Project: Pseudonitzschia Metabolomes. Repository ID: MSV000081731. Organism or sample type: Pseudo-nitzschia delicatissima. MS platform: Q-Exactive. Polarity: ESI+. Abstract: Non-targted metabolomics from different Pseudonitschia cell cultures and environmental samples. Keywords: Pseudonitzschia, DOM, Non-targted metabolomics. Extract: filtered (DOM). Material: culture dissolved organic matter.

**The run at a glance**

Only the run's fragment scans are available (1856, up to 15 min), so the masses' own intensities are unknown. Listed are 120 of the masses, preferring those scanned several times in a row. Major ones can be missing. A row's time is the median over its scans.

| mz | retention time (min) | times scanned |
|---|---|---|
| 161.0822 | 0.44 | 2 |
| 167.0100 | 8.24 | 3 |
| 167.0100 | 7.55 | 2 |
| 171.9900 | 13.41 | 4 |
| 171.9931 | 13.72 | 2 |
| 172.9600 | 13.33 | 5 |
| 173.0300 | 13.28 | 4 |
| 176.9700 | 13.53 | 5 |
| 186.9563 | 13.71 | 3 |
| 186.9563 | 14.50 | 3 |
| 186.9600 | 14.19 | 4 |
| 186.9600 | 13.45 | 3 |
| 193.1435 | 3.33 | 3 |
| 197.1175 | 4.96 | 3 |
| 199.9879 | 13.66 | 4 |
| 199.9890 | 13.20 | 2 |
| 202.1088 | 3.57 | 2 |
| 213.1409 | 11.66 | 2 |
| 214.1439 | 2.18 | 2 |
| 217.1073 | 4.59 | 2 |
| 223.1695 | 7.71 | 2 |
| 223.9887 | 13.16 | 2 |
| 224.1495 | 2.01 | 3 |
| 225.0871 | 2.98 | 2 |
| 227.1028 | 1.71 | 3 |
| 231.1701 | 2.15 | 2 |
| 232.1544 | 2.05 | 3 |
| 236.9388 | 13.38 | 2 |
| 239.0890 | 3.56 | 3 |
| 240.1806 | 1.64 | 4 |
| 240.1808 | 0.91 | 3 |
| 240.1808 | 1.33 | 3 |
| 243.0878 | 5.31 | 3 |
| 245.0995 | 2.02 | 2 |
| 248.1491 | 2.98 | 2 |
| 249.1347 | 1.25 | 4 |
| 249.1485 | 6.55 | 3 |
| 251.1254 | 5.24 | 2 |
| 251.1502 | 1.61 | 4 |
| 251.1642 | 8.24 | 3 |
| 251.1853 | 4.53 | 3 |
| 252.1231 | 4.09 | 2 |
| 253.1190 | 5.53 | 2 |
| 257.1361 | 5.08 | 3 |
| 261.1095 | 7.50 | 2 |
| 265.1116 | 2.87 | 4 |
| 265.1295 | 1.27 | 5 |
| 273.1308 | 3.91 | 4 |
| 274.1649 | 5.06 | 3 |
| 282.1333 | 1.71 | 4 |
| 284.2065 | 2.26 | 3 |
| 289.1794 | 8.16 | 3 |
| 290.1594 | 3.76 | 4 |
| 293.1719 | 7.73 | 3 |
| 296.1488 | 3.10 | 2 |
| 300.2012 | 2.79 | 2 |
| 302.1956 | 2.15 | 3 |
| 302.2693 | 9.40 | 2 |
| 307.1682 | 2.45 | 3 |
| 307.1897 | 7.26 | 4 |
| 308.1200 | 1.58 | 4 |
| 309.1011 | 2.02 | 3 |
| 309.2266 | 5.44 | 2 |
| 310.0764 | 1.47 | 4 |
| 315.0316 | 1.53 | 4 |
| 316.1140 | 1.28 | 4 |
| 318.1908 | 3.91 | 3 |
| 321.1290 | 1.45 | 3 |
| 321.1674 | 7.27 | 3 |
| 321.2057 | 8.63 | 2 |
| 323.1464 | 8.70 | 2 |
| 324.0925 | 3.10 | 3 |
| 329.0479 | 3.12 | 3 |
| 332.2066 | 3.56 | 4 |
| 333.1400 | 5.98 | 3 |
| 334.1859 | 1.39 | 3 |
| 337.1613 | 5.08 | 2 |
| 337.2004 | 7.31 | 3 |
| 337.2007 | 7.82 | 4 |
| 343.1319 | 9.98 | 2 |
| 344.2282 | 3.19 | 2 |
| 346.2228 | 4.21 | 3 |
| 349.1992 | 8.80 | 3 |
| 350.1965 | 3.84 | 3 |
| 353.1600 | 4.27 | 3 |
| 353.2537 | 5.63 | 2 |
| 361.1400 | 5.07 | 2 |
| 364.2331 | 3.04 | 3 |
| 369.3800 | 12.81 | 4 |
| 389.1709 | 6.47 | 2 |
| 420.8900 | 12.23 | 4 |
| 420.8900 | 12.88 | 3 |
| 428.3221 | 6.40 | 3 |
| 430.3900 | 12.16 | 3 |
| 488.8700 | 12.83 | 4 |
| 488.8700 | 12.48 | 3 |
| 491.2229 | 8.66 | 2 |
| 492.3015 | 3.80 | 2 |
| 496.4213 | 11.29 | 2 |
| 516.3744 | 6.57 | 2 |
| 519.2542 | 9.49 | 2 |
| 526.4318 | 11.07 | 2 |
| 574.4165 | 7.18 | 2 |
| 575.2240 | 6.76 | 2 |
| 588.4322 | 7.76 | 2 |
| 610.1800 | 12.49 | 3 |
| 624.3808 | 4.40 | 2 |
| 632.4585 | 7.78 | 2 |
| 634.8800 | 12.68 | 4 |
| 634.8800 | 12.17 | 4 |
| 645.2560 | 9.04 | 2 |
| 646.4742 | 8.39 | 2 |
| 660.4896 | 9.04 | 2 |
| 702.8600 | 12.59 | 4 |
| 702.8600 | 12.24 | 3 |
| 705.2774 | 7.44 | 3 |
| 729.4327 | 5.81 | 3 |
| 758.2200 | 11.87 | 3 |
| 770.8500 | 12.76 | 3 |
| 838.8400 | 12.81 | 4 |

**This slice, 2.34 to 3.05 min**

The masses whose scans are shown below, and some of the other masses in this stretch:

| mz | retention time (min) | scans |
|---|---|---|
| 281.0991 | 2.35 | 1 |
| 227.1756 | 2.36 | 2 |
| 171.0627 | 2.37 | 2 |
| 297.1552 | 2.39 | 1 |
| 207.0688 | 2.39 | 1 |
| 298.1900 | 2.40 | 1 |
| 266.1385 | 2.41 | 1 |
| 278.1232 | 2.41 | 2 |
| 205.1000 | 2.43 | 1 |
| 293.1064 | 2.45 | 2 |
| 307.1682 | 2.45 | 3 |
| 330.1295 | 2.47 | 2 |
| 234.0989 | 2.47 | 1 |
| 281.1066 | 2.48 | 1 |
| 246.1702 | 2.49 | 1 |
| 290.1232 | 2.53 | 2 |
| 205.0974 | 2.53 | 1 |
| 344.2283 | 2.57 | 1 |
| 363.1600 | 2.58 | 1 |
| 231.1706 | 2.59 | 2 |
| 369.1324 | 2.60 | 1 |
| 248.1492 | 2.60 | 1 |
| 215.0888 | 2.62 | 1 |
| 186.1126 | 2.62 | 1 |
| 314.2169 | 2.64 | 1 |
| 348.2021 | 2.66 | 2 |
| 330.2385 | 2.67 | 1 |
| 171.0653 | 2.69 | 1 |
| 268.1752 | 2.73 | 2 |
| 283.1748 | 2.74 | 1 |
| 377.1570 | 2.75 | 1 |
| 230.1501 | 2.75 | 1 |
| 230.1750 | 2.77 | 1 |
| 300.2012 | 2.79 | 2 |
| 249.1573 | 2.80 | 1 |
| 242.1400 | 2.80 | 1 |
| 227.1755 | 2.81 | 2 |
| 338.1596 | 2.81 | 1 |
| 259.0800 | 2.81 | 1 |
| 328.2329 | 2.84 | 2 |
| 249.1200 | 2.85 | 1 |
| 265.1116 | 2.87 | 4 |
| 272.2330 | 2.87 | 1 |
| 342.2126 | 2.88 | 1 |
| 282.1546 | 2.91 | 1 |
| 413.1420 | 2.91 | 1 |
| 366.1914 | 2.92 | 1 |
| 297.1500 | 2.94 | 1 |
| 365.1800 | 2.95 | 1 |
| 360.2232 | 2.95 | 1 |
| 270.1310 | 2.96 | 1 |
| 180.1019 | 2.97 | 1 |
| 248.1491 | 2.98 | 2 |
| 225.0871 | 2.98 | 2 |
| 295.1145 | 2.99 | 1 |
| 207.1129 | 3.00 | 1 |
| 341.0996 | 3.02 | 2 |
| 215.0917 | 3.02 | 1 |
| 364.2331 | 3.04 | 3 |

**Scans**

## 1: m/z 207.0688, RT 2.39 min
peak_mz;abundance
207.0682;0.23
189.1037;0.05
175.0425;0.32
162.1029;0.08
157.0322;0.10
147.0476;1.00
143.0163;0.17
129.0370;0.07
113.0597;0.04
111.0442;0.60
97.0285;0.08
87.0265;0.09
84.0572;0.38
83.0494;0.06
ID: The ion is C8H15O4S+. Confidence 0.98.
Peaks: 83.0494: C5H7O+ loss of C3H8O3S | 87.0265: C4H7S+ loss of C4H8O4 | 97.0285: C5H5O2+ | 111.0442: C6H7O2+ | 113.0597: C6H9O2+ loss of C2H6O2S | 129.0370: C6H9OS+ loss of C2H6O3 | 143.0163: C6H7O2S+ | 147.0476: C6H11O2S+ loss of C2H4O2 | 157.0322: C7H9O2S+ | 175.0425: C7H11O3S+ loss of CH4O | 207.0682: precursor

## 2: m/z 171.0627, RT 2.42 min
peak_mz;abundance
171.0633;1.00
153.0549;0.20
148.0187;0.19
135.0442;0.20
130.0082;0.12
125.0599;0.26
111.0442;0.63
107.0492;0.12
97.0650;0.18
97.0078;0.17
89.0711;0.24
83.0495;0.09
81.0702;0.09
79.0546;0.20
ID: Likely formula C6H12O4 ([M+Na]+, ion C6H12NaO4+).

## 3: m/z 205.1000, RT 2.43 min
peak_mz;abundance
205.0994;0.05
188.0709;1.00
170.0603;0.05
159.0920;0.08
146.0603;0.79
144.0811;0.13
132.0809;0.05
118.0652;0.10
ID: No confident match or formula.

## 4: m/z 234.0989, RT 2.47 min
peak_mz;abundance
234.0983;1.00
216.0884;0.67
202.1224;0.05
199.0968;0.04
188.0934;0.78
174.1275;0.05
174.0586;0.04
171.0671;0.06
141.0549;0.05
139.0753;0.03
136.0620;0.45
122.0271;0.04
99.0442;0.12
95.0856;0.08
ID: Likely formula C10H11N5O2 ([M+H]+, ion C10H12N5O2+). Confidence 0.98.
Peaks: 95.0856: C7H11+ loss of C3HN5O2 | 99.0442: C5H7O2+ loss of C5H5N5 | 136.0620: C5H6N5+ loss of C5H6O2 | 171.0671: C9H7N4+ loss of CH5NO2 | 188.0934: C9H10N5+ loss of CH2O2 | 216.0884: C10H10N5O+ loss of H2O | 234.0983: precursor
Candidates for C10H11N5O2 [M+H]+, with the chance of each: 2-methyl-4-(7H-purin-6-ylamino)but-2-enoic acid, CC(=CCNc1ncnc2nc[nH]c12)C(=O)O (in silico): 0.13 | other: 0.87

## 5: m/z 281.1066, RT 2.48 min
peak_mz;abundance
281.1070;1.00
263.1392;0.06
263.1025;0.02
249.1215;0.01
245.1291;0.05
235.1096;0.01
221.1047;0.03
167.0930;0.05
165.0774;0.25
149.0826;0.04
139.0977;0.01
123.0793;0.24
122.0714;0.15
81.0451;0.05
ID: Candidate ion formulas, none certain: C12H17N4O2S+ 0.73. The first would be C12H16N4O2S as [M+H]+. Under C12H17N4O2S+: peaks explained: 167.0930 C7H11N4O+, 165.0774 C7H9N4O+, 149.0826 C7H9N4+, 122.0714 C6H8N3+, 81.0451 C4H5N2+.

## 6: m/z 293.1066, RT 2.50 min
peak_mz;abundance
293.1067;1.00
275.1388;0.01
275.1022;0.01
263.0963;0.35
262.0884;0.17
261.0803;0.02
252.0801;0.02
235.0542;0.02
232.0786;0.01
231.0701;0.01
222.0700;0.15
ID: Candidate ion formulas, none certain: C13H17N4O2S+ 0.89. The first would be C13H16N4O2S as [M+H]+. Under C13H17N4O2S+: peaks explained: 263.0963 C12H15N4OS+, 261.0803 C12H13N4OS+, 252.0801 C11H14N3O2S+, 235.0542 C11H11N2O2S+, 222.0700 C10H12N3OS+. Mass differences fit CH2O to 263.0963.

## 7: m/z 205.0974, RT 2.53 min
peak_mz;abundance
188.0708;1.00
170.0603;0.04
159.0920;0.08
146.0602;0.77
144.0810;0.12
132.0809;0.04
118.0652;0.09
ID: Level 2: Tryptophan | C11H12N2O2 | [M+H]+ | c1cccc2c(CC(N)C(=O)O)c[nH]c12 Ambiguous: O=C(O)CNCc1c[nH]c2ccccc12 fits too.
Peaks: 118.0652: C8H8N+ loss of C3H5NO2 | 132.0809: C9H10N+ loss of C2H3NO2 | 144.0810: C10H10N+ loss of CH3NO2 | 146.0602: C9H8NO+ loss of C2H5NO | 159.0920: C10H11N2+ loss of CH2O2 | 170.0603: C11H8NO+ loss of H2O + NH3 | 188.0708: C11H10NO2+ loss of NH3

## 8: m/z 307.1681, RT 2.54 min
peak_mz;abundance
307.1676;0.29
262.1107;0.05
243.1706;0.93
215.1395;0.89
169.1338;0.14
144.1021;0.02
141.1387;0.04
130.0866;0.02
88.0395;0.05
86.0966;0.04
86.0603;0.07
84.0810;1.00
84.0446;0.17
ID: Candidate ion formulas, none certain: C13H27N2O4S+ 0.65. The first would be C13H26N2O4S as [M+H]+. Under C13H27N2O4S+: fragments: 262.1107 C11H20NO4S+, 243.1706 C12H23N2O3+, 215.1395 C10H19N2O3+, 169.1338 C9H17N2O+, 88.0395 C3H6NO2+, 86.0966 C5H12N+, 86.0603 C4H8NO+, 84.0810 C5H10N+, 84.0446 C4H6NO+.

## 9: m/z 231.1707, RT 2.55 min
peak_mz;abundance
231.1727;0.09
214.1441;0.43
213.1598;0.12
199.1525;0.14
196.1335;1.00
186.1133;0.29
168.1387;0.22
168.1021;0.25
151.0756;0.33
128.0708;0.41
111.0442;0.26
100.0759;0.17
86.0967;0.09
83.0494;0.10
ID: The ion is C11H23N2O3+. Confidence 0.97.
Peaks: 83.0494: C5H7O+ loss of C6H16N2O2 | 86.0967: C5H12N+ loss of C6H11NO3 | 100.0759: C5H10NO+ loss of C6H13NO2 | 111.0442: C6H7O2+ | 128.0708: C6H10NO2+ loss of C5H13NO | 168.1021: C9H14NO2+ | 168.1387: C10H18NO+ loss of CH5NO2 | 186.1133: C9H16NO3+ loss of C2H7N | 196.1335: C11H18NO2+ loss of H2O + NH3 | 213.1598: C11H21N2O2+ loss of H2O | 214.1441: C11H20NO3+ loss of NH3 | 231.1727: precursor

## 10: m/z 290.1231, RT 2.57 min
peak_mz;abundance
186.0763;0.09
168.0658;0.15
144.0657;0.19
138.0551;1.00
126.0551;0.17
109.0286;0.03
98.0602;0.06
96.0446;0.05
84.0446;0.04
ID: The ion is C12H20NO7+. Confidence 1.00. Class: Organooxygen compounds.
Peaks: 96.0446: C5H6NO+ loss of C7H14O6 | 98.0602: C5H8NO+ loss of C7H12O6 | 126.0551: C6H8NO2+ loss of C6H12O5 | 138.0551: C7H8NO2+ loss of C5H12O5 | 144.0657: C6H10NO3+ loss of C6H10O4 | 168.0658: C8H10NO3+ loss of C4H10O4 | 186.0763: C8H12NO4+ loss of C4H8O3

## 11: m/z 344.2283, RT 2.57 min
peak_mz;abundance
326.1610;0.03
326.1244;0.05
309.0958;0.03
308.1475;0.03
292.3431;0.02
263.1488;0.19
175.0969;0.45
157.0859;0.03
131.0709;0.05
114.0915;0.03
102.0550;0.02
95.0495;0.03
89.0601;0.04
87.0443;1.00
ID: [M+NH4]+ of C14H30O8; best candidate, uncertain: heptaethylene glycol, OCCOCCOCCOCCOCCOCCOCCO. Confidence 0.66.
Peaks: 87.0443: C4H7O2+ | 131.0709: C6H11O3+ | 175.0969: C8H15O4+ | 263.1488: C12H23O6+
Candidates for C14H30O8 [M+NH4]+, with the chance of each: heptaethylene glycol, OCCOCCOCCOCCOCCOCCOCCO: 0.66 | other: 0.34

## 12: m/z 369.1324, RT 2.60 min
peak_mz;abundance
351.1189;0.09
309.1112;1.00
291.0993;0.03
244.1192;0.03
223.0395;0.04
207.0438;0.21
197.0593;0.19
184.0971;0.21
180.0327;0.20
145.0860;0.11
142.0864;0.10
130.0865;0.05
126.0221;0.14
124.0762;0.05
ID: Likely formula C13H24N2O8S ([M+H]+, ion C13H25N2O8S+). Confidence 0.94. Class: Carboxylic acids and derivatives.
Peaks: 124.0762: C7H10NO+ | 126.0221: C2H8NO3S+ | 130.0865: C6H12NO2+ | 142.0864: C7H12NO2+ | 145.0860: C7H13O3+ | 180.0327: C5H10NO4S+ loss of C8H15NO4 | 184.0971: C9H14NO3+ loss of C4H11NO5S | 207.0438: C6H11N2O4S+ loss of C7H14O4 | 309.1112: C11H21N2O6S+ loss of C2H4O2
Candidates for C13H24N2O8S [M+H]+, with the chance of each: CC(=O)OCC(C)(C)C(O)C(=O)NCCC(=O)NCCS(=O)(=O)O (in silico): 0.22 | other: 0.78

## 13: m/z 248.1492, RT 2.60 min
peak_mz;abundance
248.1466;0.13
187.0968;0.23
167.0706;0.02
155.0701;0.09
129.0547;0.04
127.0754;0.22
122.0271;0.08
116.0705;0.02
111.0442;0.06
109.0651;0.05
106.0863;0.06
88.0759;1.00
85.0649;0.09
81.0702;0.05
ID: Likely formula C11H21NO5 ([M+H]+, ion C11H22NO5+). Confidence 0.79.
Peaks: 81.0702: C6H9+ loss of C5H13NO5 | 85.0649: C5H9O+ loss of C6H13NO4 | 88.0759: C4H10NO+ loss of C7H12O4 | 106.0863: C4H12NO2+ loss of C7H10O3 | 109.0651: C7H9O+ | 111.0442: C6H7O2+ | 127.0754: C7H11O2+ loss of C4H11NO3 | 129.0547: C6H9O3+ loss of C5H13NO2 | 155.0701: C8H11O3+ | 187.0968: C9H15O4+ loss of C2H7NO | 248.1466: precursor
Candidates for C11H21NO5 [M+H]+, with the chance of each: O=C(O)CCCCCC(=O)OCCNCCO (in silico): 0.19 | 7-[bis(2-hydroxyethyl)amino]-7-oxoheptanoic acid, O=C(O)CCCCCC(=O)N(CCO)CCO: 0.07 | other: 0.74

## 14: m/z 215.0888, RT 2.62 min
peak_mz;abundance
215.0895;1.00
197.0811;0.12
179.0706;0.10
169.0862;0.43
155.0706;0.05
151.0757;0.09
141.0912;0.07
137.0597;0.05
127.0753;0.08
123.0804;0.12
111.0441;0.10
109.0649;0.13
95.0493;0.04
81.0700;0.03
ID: Best ion formula, uncertain: C8H16NaO5+. A better scan would help confirm this.

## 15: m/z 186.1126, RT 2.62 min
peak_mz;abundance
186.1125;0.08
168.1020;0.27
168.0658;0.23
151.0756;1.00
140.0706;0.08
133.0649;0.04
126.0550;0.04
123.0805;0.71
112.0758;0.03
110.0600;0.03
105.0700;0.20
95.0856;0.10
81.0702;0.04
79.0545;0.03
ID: The ion is C9H16NO3+. Confidence 1.00.
Peaks: 95.0856: C7H11+ loss of C2H5NO3 | 105.0700: C8H9+ | 123.0805: C8H11O+ loss of CH5NO2 | 133.0649: C9H9O+ loss of 2 H2O + NH3 | 140.0706: C7H10NO2+ loss of C2H6O | 151.0756: C9H11O2+ loss of H2O + NH3 | 168.1020: C9H14NO2+ loss of H2O | 186.1125: precursor

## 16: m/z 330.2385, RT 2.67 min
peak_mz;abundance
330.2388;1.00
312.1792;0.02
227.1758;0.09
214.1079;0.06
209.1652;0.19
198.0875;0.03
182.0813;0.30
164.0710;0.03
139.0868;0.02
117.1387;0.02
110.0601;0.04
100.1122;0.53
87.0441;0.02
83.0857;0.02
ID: Likely formula C16H31N3O4 ([M+H]+, ion C16H32N3O4+). Confidence 0.77.
Peaks: 83.0857: C6H11+ | 87.0441: C4H7O2+ | 100.1122: C6H14N+ | 110.0601: C6H8NO+ | 164.0710: C9H10NO2+ | 209.1652: C12H21N2O+ loss of C4H11NO3 | 214.1079: C10H16NO4+ loss of C6H16N2 | 227.1758: C12H23N2O2+ loss of C4H9NO2 | 330.2388: precursor

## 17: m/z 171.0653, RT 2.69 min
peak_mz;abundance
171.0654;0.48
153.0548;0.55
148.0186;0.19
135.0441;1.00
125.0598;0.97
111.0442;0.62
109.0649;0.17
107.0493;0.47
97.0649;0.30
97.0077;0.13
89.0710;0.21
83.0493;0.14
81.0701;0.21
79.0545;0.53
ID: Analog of Hydroxyphenyllactic acid (O=C(O)C(O)Cc1ccc(O)cc1); mass difference -12.0000, -C. Likely C8H10O4, observed as [M+H]+. Treat the relationship as a lead only.
Peaks: 79.0545: C6H7+ loss of C2H4O4 | 81.0701: C6H9+ loss of C2H2O4 | 83.0493: C5H7O+ loss of C3H4O3 | 97.0649: C6H9O+ loss of C2H2O3 | 107.0493: C7H7O+ loss of CH2O2 + H2O | 109.0649: C7H9O+ loss of CH2O3 | 111.0442: C6H7O2+ loss of C2H4O2 | 125.0598: C7H9O2+ loss of CH2O2 | 135.0441: C8H7O2+ loss of 2 H2O | 153.0548: C8H9O3+ loss of H2O | 171.0654: precursor

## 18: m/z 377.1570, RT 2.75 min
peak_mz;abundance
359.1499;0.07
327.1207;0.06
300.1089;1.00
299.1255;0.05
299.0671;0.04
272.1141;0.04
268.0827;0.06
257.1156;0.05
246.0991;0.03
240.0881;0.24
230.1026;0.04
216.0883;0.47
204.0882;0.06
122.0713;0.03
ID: Candidate ion formulas, none certain: C16H29N2O4S2+ 0.15.

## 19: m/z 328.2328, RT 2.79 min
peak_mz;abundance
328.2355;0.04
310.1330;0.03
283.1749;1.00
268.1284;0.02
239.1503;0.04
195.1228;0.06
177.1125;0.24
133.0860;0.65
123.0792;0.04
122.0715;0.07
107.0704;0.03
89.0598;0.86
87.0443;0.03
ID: [M+NH4]+ of C14H30O7; best candidate, uncertain: CCOCCOCCOCCOCCOCCOCCO. Confidence 0.63.
Peaks: 89.0598: C4H9O2+ | 133.0860: C6H13O3+ | 177.1125: C8H17O4+ | 195.1228: C8H19O5+ loss of C6H15NO2 | 283.1749: C12H27O7+ loss of C2H7N | 328.2355: precursor
Candidates for C14H30O7 [M+NH4]+, with the chance of each: CCOCCOCCOCCOCCOCCOCCO: 0.63 | other: 0.37

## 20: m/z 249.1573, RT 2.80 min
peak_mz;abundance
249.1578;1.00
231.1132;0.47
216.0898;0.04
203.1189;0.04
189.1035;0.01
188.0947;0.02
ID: The ion is C12H22N2NaO2+. This ion alone may not settle the call.

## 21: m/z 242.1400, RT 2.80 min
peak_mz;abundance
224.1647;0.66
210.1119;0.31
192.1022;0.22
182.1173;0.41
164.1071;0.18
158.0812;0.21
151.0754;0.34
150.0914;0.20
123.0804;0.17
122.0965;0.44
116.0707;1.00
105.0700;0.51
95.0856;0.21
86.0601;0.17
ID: The ion is C12H20NO4+. Confidence 0.91.
Peaks: 86.0601: C4H8NO+ loss of C8H12O3 | 95.0856: C7H11+ loss of C5H9NO4 | 105.0700: C8H9+ loss of C4H11NO4 | 116.0707: C5H10NO2+ loss of C7H10O2 | 122.0965: C8H12N+ loss of C4H8O4 | 123.0804: C8H11O+ loss of C4H9NO3 | 150.0914: C9H12NO+ loss of C3H8O3 | 151.0754: C9H11O2+ loss of C3H9NO2 | 158.0812: C7H12NO3+ loss of C5H8O | 164.1071: C10H14NO+ loss of C2H6O3 | 182.1173: C10H16NO2+ loss of C2H4O2 | 192.1022: C11H14NO2+ | 210.1119: C11H16NO3+ loss of CH4O

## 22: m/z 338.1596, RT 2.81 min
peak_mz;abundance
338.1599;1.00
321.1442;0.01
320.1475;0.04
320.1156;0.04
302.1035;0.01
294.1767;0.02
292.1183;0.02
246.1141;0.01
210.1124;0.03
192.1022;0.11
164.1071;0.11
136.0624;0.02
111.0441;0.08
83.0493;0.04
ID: Best ion formula, uncertain: C17H24NO6+. Confidence 0.68.
Peaks: 83.0493: C5H7O+ | 111.0441: C6H7O2+ | 164.1071: C10H14NO+ loss of C7H10O5 | 192.1022: C11H14NO2+ loss of C6H10O4 | 210.1124: C11H16NO3+ loss of C6H8O3 | 292.1183: C15H18NO5+ loss of C2H6O | 338.1599: precursor

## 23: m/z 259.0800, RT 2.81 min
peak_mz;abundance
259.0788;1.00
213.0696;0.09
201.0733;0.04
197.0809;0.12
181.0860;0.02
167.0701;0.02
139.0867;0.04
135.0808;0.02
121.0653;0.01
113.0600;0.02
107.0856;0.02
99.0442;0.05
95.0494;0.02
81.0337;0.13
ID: Small ions: 139.0867 C7H11N2O+, 135.0808 C9H11O+, 121.0653 C8H9O+, 113.0600 C6H9O2+, 107.0856 C8H11+, 99.0442 C5H7O2+, 95.0494 C6H7O+, 81.0337 C5H5O+.

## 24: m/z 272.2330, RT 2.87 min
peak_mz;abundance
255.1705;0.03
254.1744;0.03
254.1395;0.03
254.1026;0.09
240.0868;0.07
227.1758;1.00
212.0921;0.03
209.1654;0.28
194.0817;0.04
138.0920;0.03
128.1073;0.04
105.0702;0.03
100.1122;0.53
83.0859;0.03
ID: Candidate ion formulas, none certain: C14H30N3O2+ 0.37. Mass differences fit C2H7N to 227.1758. Small ions: 100.1122 C6H14N+.

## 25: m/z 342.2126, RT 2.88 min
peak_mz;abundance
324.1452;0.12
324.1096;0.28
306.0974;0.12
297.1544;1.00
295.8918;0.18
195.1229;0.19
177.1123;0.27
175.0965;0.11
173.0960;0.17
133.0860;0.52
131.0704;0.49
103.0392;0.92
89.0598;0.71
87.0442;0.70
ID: [M+NH4]+ of C14H28O8; a weak lead is CCOC(=O)COCCOCCOCCOCCOCCO or something close to it. Confidence 0.50.
Peaks: 87.0442: C4H7O2+ | 89.0598: C4H9O2+ | 103.0392: C4H7O3+ | 131.0704: C6H11O3+ | 133.0860: C6H13O3+ | 173.0960: C12H13O+ | 175.0965: C8H15O4+ | 177.1123: C8H17O4+ loss of C6H15NO4 | 195.1229: C8H19O5+ loss of C6H13NO3 | 297.1544: C12H25O8+ loss of C2H7N
Candidates for C14H28O8 [M+NH4]+, with the chance of each: CCOC(=O)COCCOCCOCCOCCOCCO: 0.42 | other: 0.58

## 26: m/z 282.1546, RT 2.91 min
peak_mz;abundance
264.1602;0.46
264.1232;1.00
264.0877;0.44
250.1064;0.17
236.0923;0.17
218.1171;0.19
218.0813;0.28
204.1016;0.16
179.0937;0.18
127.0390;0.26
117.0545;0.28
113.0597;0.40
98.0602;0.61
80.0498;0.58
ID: Small ions: 117.0545 C5H9O3+, 80.0498 C5H6N+.

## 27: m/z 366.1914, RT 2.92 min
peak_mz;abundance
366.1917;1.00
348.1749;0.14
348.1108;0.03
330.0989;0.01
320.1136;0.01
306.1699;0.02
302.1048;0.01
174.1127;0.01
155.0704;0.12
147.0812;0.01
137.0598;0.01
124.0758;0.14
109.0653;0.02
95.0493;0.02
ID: Best ion formula, uncertain: C19H28NO6+. Confidence 0.65.
Peaks: 95.0493: C6H7O+ | 109.0653: C7H9O+ | 124.0758: C7H10NO+ | 137.0598: C8H9O2+ | 147.0812: C10H11O+ | 155.0704: C8H11O3+ | 174.1127: C8H16NO3+ loss of C11H12O3 | 306.1699: C17H24NO4+ loss of C2H4O2 | 366.1917: precursor

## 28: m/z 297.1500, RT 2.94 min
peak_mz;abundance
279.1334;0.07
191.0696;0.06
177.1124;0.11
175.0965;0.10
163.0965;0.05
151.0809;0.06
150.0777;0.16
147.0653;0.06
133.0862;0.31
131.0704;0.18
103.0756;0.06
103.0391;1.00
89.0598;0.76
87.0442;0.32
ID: Reads as magnesium adduct ion (MgC10H24N3O4Na+). Confidence 0.57.

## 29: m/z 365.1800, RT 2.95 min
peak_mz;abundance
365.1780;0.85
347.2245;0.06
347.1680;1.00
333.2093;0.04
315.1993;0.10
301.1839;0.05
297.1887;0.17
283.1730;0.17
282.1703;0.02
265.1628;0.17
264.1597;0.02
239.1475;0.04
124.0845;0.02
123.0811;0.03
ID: Candidate ion formulas, none certain: C15H26N4NaO5+ 0.16.

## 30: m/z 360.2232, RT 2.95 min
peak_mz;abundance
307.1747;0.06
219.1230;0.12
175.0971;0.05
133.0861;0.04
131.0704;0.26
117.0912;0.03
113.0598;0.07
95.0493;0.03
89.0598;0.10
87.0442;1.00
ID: Best ion formula, uncertain: C14H34NO9+. This ion alone may not settle the call. Confidence 0.86.
Peaks: 87.0442: C4H7O2+ | 89.0598: C4H9O2+ | 113.0598: C6H9O2+ | 131.0704: C6H11O3+ | 175.0971: C8H15O4+ | 307.1747: C14H27O7+ loss of 2 H2O + NH3

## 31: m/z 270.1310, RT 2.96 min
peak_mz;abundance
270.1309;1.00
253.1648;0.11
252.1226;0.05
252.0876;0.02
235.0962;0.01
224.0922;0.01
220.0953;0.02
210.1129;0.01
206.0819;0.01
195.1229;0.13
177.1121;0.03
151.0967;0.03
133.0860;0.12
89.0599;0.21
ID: Likely formula C11H21NO5 ([M+Na]+, ion C11H21NNaO5+). This ion alone may not settle the call. Confidence 0.92.
Peaks: 89.0599: C4H9O2+ loss of C7H12NNaO3 | 133.0860: C6H13O3+ loss of C5H8NNaO2 | 151.0967: C6H15O4+ loss of C5H6NNaO | 177.1121: C8H17O4+ loss of C3H4NNaO | 195.1229: C8H19O5+ loss of C3H2NNa | 210.1129: C11H16NO3+ | 270.1309: precursor

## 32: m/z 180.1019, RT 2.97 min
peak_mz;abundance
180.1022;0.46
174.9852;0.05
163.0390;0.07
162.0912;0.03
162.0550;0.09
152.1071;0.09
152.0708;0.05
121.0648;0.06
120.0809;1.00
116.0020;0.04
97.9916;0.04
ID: The ion is C10H14NO2+. Possibly formed in the source. Confidence 1.00.
Peaks: 120.0809: C8H10N+ loss of C2H4O2 | 121.0648: C8H9O+ loss of C2H5NO | 152.0708: C8H10NO2+ loss of C2H4 | 152.1071: C9H14NO+ loss of CO | 180.1022: precursor

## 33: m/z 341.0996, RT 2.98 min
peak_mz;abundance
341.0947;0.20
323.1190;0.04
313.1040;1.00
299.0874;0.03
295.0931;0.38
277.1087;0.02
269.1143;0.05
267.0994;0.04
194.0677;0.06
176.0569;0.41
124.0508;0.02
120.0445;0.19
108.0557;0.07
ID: [M+H]+ of C15H12N6O4; best candidate, uncertain: Nc1nc2ncc(CN(C=O)c3ccc(C(=O)O)cc3)nc2c(=O)[nH]1. Confidence 0.56.
Peaks: 108.0557: C5H6N3+ | 120.0445: C7H6NO+ | 176.0569: C7H6N5O+ loss of C8H7NO3 | 194.0677: C7H8N5O2+ loss of C8H5NO2 | 267.0994: C13H11N6O+ loss of C2H2O3 | 269.1143: C13H13N6O+ loss of C2O3 | 295.0931: C14H11N6O2+ loss of CH2O2 | 313.1040: C14H13N6O3+ loss of CO
Candidates for C15H12N6O4 [M+H]+, with the chance of each: Nc1nc2ncc(CN(C=O)c3ccc(C(=O)O)cc3)nc2c(=O)[nH]1: 0.56 | Nc1nc2ncc(CNc3ccc(C(=O)C(=O)O)cc3)nc2c(=O)[nH]1: 0.05 | other: 0.39

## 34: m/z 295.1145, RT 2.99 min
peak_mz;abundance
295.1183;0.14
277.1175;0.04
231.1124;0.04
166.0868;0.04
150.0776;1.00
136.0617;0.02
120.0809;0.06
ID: Likely formula C11H14N6O4 ([M+H]+, ion C11H15N6O4+). A better scan would help confirm this. Confidence 0.74.
Peaks: 120.0809: C8H10N+ loss of C3H5N5O4 | 150.0776: C6H8N5+ loss of C5H7NO4 | 295.1183: precursor
Candidates for C11H14N6O4 [M+H]+, with the chance of each: COC(=O)C(NC(=O)Nc1ncnc2nc[nH]c12)C(C)O (in silico): 0.15 | other: 0.85

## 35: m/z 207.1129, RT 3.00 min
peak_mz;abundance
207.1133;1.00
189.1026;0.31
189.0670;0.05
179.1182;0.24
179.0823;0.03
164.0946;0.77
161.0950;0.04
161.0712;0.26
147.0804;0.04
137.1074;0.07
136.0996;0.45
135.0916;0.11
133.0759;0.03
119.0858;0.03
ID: Likely formula C11H14N2O2 ([M+H]+, ion C11H15N2O2+). Confidence 0.87.
Peaks: 135.0916: C8H11N2+ loss of C3H4O2 | 136.0996: C8H12N2+• | 137.1074: C8H13N2+ loss of C3H2O2 | 147.0804: C10H11O+ loss of CH4N2O | 161.0712: C9H9N2O+ loss of C2H6O | 164.0946: C9H12N2O+• | 179.1182: C10H15N2O+ loss of CO | 189.1026: C11H13N2O+ loss of H2O | 207.1133: precursor

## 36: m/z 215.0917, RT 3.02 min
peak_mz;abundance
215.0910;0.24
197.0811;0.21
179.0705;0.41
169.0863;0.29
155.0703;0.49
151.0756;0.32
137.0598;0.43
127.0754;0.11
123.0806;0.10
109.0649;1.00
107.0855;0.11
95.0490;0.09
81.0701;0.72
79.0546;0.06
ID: Likely formula C10H14O5 ([M+H]+, ion C10H15O5+). Confidence 0.87.
Peaks: 79.0546: C6H7+ loss of C4H8O5 | 81.0701: C6H9+ loss of C4H6O5 | 95.0490: C6H7O+ loss of C4H8O4 | 107.0855: C8H11+ loss of C2H4O5 | 109.0649: C7H9O+ loss of C3H6O4 | 123.0806: C8H11O+ loss of C2H4O4 | 127.0754: C7H11O2+ loss of C3H4O3 | 137.0598: C8H9O2+ loss of C2H6O3 | 151.0756: C9H11O2+ loss of CH2O2 + H2O | 155.0703: C8H11O3+ loss of C2H4O2 | 169.0863: C9H13O3+ loss of CH2O2 | 179.0705: C10H11O3+ loss of 2 H2O | 197.0811: C10H13O4+ loss of H2O | 215.0910: precursor

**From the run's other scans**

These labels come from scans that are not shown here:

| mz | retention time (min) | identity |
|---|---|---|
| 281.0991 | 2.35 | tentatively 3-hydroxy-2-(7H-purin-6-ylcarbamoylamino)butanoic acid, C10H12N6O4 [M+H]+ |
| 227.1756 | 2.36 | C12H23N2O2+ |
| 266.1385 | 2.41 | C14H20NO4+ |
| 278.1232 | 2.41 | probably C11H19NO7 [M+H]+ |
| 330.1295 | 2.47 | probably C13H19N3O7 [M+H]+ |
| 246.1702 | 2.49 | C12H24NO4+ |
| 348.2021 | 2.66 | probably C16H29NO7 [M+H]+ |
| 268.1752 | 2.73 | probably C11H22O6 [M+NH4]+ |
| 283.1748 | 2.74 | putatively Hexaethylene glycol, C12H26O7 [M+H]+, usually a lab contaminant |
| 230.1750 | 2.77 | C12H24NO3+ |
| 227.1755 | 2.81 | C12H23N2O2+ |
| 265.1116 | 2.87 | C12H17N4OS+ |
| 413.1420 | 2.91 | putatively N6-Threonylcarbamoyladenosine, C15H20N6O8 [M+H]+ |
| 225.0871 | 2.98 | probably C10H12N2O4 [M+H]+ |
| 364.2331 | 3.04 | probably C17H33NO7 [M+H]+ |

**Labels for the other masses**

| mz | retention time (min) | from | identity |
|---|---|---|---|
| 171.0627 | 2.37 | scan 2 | probably C6H12O4 [M+Na]+ |
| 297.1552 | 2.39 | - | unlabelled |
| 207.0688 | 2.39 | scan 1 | C8H15O4S+ |
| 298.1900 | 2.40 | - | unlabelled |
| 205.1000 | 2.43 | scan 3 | unlabelled |
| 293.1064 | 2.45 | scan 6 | unlabelled |
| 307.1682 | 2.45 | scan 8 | unlabelled |
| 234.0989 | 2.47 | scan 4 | probably C10H11N5O2 [M+H]+ |
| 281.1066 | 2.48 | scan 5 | unlabelled |
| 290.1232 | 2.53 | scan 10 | C12H20NO7+ |
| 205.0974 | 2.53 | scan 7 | putatively Tryptophan or an isomer, C11H12N2O2 [M+H]+ |
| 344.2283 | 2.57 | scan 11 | tentatively heptaethylene glycol, C14H30O8 [M+NH4]+, usually a lab contaminant |
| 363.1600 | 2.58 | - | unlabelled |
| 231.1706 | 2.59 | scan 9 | C11H23N2O3+ |
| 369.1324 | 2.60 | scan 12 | probably C13H24N2O8S [M+H]+ |
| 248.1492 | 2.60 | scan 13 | probably C11H21NO5 [M+H]+ |
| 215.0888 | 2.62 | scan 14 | tentatively C8H16NaO5+ |
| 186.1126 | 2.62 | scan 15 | C9H16NO3+ |
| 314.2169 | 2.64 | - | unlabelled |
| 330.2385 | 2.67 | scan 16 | probably C16H31N3O4 [M+H]+ |
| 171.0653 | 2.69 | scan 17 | probably C8H10O4 [M+H]+ |
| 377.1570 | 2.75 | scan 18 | unlabelled |
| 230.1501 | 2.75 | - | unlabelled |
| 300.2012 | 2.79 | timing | probably [M+NH4]+ of the molecule that gives 283.1748 (putatively Hexaethylene glycol), usually a lab contaminant |
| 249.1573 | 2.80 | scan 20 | probably C12H22N2NaO2+ |
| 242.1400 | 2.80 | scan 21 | C12H20NO4+ |
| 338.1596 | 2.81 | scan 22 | tentatively C17H24NO6+ |
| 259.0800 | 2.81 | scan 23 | unlabelled |
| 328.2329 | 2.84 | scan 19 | tentatively CCOCCOCCOCCOCCOCCOCCO, C14H30O7 [M+NH4]+, usually a lab contaminant |
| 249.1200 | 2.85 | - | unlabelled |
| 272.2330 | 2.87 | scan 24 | unlabelled |
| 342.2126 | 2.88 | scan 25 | tentatively CCOC(=O)COCCOCCOCCOCCOCCO or an isomer, C14H28O8 [M+NH4]+, usually a lab contaminant |
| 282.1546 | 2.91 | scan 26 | unlabelled |
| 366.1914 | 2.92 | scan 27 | tentatively C19H28NO6+ |
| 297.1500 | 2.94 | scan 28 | probably a magnesium adduct ion |
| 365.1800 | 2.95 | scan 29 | unlabelled |
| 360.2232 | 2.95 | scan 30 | tentatively C14H34NO9+, in a PEG-type series, so probably a contaminant |
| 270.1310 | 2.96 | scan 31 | probably C11H21NO5 [M+Na]+ |
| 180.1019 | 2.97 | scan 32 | C10H14NO2+ |
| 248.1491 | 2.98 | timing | probably [M+H]+ of the molecule that gives 270.1310 (C11H21NO5) |
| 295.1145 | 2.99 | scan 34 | probably C11H14N6O4 [M+H]+ |
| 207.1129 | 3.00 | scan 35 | probably C11H14N2O2 [M+H]+ |
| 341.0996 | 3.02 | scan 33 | tentatively Nc1nc2ncc(CN(C=O)c3ccc(C(=O)O)cc3)nc2c(=O)[nH]1, C15H12N6O4 [M+H]+ |
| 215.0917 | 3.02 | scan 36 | probably C10H14O5 [M+H]+ |

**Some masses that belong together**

- At 2.74 min, 2 masses probably come from one molecule, putatively Hexaethylene glycol (C12H26O7), usually a lab contaminant: 283.1748 [M+H]+ and 300.2012 [M+NH4]+.
- At 2.96 min, 2 masses probably come from one molecule, C11H21NO5: 270.1310 [M+Na]+ and 248.1491 [M+H]+.